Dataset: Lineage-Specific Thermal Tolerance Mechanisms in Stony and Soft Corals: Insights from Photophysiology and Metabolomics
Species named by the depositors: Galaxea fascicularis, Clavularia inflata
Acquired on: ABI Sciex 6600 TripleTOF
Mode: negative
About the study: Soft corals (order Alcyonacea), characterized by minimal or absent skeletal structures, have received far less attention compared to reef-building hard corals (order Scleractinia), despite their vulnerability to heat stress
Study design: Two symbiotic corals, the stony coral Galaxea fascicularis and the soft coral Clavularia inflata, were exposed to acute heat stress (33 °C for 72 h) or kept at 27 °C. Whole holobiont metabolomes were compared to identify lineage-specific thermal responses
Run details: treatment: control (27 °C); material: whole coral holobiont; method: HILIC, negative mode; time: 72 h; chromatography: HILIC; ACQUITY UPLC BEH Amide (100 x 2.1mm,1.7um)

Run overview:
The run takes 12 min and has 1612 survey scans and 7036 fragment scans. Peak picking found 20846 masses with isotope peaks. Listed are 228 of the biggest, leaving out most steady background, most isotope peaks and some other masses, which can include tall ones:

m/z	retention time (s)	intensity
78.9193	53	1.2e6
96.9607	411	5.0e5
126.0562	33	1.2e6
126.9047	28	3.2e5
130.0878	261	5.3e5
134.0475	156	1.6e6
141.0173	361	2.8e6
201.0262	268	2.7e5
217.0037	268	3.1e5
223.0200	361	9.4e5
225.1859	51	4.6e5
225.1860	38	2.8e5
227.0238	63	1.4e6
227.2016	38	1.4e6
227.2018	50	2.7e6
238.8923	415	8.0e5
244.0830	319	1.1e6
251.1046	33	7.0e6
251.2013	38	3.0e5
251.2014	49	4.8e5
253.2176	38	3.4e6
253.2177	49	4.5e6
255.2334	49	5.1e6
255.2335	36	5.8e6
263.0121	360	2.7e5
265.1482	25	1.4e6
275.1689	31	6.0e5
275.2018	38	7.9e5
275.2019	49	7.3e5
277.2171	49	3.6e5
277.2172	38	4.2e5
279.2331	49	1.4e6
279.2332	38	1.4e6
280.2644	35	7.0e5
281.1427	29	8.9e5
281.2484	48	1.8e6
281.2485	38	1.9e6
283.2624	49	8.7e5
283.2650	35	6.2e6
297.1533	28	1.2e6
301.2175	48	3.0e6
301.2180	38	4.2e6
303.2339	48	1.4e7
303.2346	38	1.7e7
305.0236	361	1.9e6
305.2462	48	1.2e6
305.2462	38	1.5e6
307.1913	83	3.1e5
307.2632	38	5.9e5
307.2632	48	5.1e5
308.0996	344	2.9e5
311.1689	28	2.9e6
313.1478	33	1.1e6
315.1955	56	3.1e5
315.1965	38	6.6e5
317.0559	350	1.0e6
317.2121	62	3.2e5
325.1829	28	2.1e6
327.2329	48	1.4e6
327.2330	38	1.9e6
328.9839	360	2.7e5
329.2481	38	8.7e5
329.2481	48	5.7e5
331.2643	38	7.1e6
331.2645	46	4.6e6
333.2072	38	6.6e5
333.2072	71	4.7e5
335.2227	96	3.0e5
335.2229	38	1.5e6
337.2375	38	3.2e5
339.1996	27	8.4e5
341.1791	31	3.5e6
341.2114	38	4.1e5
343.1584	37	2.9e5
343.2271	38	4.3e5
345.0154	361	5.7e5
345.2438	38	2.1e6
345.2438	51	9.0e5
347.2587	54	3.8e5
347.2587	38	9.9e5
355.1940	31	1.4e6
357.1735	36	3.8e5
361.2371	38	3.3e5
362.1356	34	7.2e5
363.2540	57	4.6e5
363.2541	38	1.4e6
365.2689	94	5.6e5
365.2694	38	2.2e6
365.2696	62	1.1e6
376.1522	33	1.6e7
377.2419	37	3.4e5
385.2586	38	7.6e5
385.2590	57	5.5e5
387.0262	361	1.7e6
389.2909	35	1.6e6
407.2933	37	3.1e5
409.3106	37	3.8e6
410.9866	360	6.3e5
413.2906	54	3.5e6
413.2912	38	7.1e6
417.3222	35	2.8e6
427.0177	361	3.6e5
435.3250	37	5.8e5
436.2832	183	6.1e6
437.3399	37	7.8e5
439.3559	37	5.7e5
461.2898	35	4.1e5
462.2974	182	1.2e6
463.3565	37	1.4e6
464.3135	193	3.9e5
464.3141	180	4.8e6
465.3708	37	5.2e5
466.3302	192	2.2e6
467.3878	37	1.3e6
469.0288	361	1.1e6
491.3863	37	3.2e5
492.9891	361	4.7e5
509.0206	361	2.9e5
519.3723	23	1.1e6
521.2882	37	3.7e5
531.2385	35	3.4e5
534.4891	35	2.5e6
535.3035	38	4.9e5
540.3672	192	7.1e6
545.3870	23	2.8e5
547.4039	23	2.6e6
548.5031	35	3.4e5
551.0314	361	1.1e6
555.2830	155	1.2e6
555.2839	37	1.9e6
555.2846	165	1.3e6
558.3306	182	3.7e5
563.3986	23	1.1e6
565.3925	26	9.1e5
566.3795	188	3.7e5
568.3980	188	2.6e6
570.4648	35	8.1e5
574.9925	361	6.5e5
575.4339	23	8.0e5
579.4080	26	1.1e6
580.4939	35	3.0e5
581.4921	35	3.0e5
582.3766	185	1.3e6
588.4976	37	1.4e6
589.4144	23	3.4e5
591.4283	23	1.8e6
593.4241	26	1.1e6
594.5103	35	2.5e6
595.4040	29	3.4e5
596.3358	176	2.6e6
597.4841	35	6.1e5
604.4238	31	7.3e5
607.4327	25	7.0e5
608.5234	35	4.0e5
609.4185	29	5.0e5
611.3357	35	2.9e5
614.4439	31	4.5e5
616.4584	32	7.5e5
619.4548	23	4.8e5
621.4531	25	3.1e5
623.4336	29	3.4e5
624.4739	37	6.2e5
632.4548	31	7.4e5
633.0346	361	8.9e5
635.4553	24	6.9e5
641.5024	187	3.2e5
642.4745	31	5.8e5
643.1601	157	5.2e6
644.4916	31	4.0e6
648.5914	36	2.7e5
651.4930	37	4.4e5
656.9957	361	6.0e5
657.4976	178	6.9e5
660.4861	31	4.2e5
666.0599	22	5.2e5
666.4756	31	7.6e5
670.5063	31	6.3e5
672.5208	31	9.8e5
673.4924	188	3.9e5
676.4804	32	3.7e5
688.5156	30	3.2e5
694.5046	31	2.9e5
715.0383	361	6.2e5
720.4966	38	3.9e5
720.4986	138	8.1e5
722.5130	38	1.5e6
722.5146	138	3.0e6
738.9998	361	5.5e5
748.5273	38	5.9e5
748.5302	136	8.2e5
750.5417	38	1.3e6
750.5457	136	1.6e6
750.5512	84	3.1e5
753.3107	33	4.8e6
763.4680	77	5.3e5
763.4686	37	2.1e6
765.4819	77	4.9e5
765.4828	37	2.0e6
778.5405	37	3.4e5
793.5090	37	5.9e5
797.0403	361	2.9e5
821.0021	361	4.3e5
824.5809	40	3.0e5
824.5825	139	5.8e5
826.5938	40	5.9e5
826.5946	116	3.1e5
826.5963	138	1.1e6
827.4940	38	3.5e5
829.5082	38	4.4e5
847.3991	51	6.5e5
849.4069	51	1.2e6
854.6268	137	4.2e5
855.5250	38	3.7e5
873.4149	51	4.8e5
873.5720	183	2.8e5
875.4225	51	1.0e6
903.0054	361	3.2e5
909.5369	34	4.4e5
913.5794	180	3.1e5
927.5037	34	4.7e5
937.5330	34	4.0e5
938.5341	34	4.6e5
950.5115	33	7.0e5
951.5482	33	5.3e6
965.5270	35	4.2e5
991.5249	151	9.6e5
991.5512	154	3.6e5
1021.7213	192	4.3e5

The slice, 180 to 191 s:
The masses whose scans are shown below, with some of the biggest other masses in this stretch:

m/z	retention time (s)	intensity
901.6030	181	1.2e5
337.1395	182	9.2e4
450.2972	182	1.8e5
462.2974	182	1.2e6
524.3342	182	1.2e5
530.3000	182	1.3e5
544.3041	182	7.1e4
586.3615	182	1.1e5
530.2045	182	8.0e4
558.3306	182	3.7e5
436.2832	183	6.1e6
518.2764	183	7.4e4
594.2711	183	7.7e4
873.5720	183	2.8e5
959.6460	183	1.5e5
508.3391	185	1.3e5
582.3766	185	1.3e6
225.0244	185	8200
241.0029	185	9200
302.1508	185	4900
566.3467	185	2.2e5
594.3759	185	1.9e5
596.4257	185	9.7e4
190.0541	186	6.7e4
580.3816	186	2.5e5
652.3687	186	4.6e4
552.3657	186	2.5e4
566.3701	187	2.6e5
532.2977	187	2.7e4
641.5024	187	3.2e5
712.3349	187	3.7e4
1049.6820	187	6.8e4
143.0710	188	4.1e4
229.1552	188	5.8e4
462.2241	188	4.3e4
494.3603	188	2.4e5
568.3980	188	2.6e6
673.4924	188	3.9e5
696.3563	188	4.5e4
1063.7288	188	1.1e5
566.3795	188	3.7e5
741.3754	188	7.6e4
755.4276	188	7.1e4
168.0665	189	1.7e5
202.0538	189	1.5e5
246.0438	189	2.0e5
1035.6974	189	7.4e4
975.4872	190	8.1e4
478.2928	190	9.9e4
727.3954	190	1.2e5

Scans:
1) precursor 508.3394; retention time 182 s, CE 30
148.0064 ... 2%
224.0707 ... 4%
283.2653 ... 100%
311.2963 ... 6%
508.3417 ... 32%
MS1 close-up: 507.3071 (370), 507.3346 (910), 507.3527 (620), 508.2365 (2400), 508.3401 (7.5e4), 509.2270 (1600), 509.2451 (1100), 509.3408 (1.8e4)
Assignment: Likely formula C25H52NO7P ([M-H]-, ion C25H51NO7P-). Class: Glycerophospholipids. This scan alone may not settle the call.
Annotated peaks:
- m/z 283.2653 C18H35O2-
- m/z 311.2963 C20H39O2-
- m/z 508.3417 precursor
Structure candidates for C25H52NO7P [M-H]-, most likely first:
- CCCCCCCCCCCCCCCCCC(=O)OCC(O)COP(=O)(O)OCCN(C)C: 38%
- none of these: 62%

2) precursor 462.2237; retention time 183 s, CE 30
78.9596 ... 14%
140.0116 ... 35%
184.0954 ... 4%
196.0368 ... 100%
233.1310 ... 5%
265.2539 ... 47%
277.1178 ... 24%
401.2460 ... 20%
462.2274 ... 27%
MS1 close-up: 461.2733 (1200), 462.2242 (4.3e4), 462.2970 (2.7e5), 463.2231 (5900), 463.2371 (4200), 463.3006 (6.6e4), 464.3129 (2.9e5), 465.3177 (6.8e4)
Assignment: Formula candidates: C21H37NO8P- 0.26. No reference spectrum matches. The spectrum may be mixed.

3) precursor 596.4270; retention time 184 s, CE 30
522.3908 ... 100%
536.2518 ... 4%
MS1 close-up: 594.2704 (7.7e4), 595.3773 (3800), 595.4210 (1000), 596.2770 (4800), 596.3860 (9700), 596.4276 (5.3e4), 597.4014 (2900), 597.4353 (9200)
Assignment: Best ion formula, uncertain: C30H63NO8P-.
Annotated peaks:
- m/z 522.3908 C27H57NO6P- loss of C3H6O2
Structure candidates for C28H60NO6P [M+CH3COO]-, most likely first:
- CCCCCCCCCCCCCCCCCCOCC(COP(=O)([O-])OCC[N+](C)(C)C)OCC: 23%
- CC(C)CCCC(C)CCCC(C)CCCC(C)CCC(OP(=O)([O-])OCC[N+](C)(C)C)C(O)CO: 8%
- none of these: 69%

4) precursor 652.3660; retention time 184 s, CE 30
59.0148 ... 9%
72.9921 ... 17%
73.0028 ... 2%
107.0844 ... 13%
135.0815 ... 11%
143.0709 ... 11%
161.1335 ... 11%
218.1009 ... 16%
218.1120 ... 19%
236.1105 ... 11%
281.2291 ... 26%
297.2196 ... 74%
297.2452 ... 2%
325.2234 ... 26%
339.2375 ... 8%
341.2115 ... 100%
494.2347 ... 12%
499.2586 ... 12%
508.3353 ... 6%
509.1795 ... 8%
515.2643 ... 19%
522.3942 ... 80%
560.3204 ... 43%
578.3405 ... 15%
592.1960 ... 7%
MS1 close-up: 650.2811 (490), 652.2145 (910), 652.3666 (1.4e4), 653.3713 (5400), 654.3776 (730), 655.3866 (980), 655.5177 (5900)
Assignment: By mass alone: 161.1335 C12H17-, 135.0815 C9H11O-. No confident formula. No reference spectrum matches.

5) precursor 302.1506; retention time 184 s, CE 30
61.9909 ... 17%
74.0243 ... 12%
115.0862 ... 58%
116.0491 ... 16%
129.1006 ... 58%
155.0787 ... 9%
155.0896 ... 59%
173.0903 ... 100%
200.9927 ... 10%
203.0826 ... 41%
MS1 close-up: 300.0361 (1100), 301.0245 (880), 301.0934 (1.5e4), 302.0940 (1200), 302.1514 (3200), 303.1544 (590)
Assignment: Best ion formula, uncertain: C16H20N3O3-. This scan alone may not settle the call. Much of the strong signal is not assigned to this ion.

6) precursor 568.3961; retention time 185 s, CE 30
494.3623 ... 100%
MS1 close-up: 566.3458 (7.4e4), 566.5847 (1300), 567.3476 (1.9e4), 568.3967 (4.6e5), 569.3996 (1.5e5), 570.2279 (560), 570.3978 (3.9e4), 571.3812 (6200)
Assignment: Likely formula C26H56NO6P ([M+CH3COO]-, ion C28H59NO8P-). Class: Glycerophospholipids. This scan alone may not settle the call.
Annotated peaks:
- m/z 494.3623 C25H53NO6P- loss of C3H6O2

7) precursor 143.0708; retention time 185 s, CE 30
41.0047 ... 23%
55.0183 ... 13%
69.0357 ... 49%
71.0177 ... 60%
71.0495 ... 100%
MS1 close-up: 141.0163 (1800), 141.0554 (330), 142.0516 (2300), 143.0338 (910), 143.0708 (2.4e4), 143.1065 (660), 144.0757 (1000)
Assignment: The ion is C7H11O3-. This scan alone may not settle the call.

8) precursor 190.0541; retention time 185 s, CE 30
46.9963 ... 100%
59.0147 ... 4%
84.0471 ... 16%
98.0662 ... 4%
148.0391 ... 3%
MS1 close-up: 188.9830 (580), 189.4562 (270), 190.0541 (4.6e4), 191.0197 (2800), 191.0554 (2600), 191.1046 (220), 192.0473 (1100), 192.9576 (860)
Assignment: Tentatively N-acetyl-dl-methionine, CSCCC(NC(C)=O)C(=O)O (C7H13NO3S, [M-H]-). Class: Carboxylic acids and derivatives.
Annotated peaks:
- m/z 46.9963 CH3S-
Structure candidates for C7H13NO3S [M-H]-, most likely first:
- N-acetyl-dl-methionine, CSCCC(NC(C)=O)C(=O)O: 69%
- none of these: 31%

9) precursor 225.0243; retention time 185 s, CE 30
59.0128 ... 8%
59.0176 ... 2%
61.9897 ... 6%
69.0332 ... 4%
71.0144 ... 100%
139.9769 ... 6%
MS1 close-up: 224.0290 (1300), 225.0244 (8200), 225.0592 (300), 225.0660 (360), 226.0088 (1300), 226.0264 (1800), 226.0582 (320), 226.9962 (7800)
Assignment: By mass alone: 71.0144 C3H3O2-. No confident formula. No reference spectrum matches.

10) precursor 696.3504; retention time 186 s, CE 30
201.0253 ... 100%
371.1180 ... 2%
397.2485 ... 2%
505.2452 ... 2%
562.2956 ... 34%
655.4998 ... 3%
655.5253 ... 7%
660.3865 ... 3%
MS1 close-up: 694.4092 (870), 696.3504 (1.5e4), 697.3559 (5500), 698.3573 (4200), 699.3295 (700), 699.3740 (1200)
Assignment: Formula candidates: C35H55NO11P- 0.49. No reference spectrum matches.

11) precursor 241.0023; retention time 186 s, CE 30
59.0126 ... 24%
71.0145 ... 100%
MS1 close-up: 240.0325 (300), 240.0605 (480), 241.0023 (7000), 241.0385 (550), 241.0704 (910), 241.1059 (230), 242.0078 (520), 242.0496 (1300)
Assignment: The ion is C6H9O8S-. Another ion of the same compound would help confirm this.
Annotated peaks:
- m/z 71.0145 C3H3O2-

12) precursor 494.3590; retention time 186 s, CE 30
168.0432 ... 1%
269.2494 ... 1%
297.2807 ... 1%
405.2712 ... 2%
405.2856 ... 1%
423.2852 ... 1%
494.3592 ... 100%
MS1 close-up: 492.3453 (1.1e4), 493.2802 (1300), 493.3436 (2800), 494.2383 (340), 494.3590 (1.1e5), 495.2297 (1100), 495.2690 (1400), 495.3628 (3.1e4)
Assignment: Best ion formula, uncertain: C25H53NO6P-. Possibly formed in the source.

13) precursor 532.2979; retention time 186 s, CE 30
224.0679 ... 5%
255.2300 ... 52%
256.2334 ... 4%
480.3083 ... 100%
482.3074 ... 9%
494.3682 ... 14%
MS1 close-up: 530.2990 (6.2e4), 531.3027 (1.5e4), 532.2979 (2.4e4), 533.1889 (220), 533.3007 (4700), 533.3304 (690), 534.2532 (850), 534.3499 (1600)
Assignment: A weak lead: LPC 16:0, C24H50NO7P, [M+Cl]-. What was isolated is the M+2 isotope of that ion.

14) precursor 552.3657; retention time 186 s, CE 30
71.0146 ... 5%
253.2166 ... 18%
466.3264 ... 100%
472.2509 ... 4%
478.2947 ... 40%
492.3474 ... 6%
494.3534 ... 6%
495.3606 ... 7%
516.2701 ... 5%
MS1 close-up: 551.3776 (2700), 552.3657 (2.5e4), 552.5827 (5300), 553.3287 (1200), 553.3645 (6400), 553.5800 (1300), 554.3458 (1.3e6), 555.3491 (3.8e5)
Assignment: Formula candidates: C29H50N3O7- 0.41. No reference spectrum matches.

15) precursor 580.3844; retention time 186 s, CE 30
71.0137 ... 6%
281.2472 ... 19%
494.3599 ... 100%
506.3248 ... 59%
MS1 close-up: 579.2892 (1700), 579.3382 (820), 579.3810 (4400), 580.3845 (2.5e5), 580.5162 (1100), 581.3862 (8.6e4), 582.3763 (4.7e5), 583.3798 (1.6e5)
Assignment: Formula candidates: C32H54NO8- 0.76. The first would be C32H55NO8 as [M-H]-. Under C32H54NO8-: fragment formulas: 281.2472 C18H33O2-, 71.0137 C3H3O2-. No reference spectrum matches.

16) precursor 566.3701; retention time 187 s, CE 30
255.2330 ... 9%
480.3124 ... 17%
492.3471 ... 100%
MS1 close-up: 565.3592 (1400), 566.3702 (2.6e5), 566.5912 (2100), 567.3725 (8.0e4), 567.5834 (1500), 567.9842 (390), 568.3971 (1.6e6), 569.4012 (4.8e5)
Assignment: Formula candidates: C31H52NO8- 0.89. The first would be C31H53NO8 as [M-H]-. Under C31H52NO8-: fragments: 480.3124 C30H42NO4-, 255.2330 C16H31O2-. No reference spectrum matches.

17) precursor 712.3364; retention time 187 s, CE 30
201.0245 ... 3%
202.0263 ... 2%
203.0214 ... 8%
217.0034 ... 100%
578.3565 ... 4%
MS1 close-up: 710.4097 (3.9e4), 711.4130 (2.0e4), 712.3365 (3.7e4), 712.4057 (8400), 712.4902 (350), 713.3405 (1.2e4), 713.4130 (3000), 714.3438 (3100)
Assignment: Formula candidates: C35H54NO12S- 0.39. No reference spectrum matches.

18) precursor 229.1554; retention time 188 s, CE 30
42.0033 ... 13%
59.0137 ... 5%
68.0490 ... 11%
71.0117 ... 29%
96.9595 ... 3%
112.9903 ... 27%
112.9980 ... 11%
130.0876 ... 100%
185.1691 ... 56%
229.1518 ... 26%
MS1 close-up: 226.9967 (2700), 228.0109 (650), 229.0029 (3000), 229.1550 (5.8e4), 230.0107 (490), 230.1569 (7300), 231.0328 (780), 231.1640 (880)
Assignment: By mass alone: 130.0876 C6H12NO2-, 59.0137 C2H3O2-. No confident formula. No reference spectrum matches.

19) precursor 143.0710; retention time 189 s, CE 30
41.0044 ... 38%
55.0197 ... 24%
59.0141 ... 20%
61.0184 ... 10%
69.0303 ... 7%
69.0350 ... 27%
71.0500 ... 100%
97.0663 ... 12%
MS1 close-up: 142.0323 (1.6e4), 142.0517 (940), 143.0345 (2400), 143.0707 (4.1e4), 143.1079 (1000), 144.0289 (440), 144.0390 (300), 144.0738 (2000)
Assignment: The ion is C7H11O3-.
Annotated peaks:
- m/z 55.0197 C3H3O- loss of C4H8O2
- m/z 59.0141 C2H3O2- loss of C5H8O
- m/z 69.0350 C4H5O- loss of C3H6O2
- m/z 71.0500 C4H7O- loss of C3H4O2
- m/z 97.0663 C6H9O- loss of CH2O2

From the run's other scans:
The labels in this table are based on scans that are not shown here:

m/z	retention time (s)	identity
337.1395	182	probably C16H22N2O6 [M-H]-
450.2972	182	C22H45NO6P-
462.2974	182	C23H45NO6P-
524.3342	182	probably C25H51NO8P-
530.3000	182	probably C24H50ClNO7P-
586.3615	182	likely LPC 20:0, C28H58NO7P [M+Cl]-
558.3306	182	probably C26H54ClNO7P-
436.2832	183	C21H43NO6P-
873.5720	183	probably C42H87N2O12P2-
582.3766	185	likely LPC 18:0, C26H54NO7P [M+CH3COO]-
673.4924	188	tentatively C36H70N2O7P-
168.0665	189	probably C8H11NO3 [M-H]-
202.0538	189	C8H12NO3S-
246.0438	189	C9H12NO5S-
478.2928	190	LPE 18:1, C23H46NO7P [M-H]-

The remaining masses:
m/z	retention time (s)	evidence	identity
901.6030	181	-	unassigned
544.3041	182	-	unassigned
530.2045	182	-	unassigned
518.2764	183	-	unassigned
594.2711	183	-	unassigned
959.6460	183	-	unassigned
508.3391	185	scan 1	probably C25H52NO7P [M-H]-
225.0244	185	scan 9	unassigned
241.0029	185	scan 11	probably C6H9O8S-
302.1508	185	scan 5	tentatively C16H20N3O3- (the spectrum may be mixed)
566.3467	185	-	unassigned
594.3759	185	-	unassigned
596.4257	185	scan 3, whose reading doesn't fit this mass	unassigned
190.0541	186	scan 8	tentatively N-acetyl-dl-methionine, C7H13NO3S [M-H]-
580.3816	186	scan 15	unassigned
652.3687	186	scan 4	unassigned
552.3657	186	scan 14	unassigned
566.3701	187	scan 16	unassigned
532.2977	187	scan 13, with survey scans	probably an isotope peak of 530.3002
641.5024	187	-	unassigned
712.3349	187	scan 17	unassigned
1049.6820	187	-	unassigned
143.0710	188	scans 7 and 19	probably C7H11O3-
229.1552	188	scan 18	unassigned
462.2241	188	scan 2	unassigned
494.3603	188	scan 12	tentatively C25H53NO6P-
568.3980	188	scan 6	probably C26H56NO6P [M+CH3COO]-
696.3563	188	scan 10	unassigned
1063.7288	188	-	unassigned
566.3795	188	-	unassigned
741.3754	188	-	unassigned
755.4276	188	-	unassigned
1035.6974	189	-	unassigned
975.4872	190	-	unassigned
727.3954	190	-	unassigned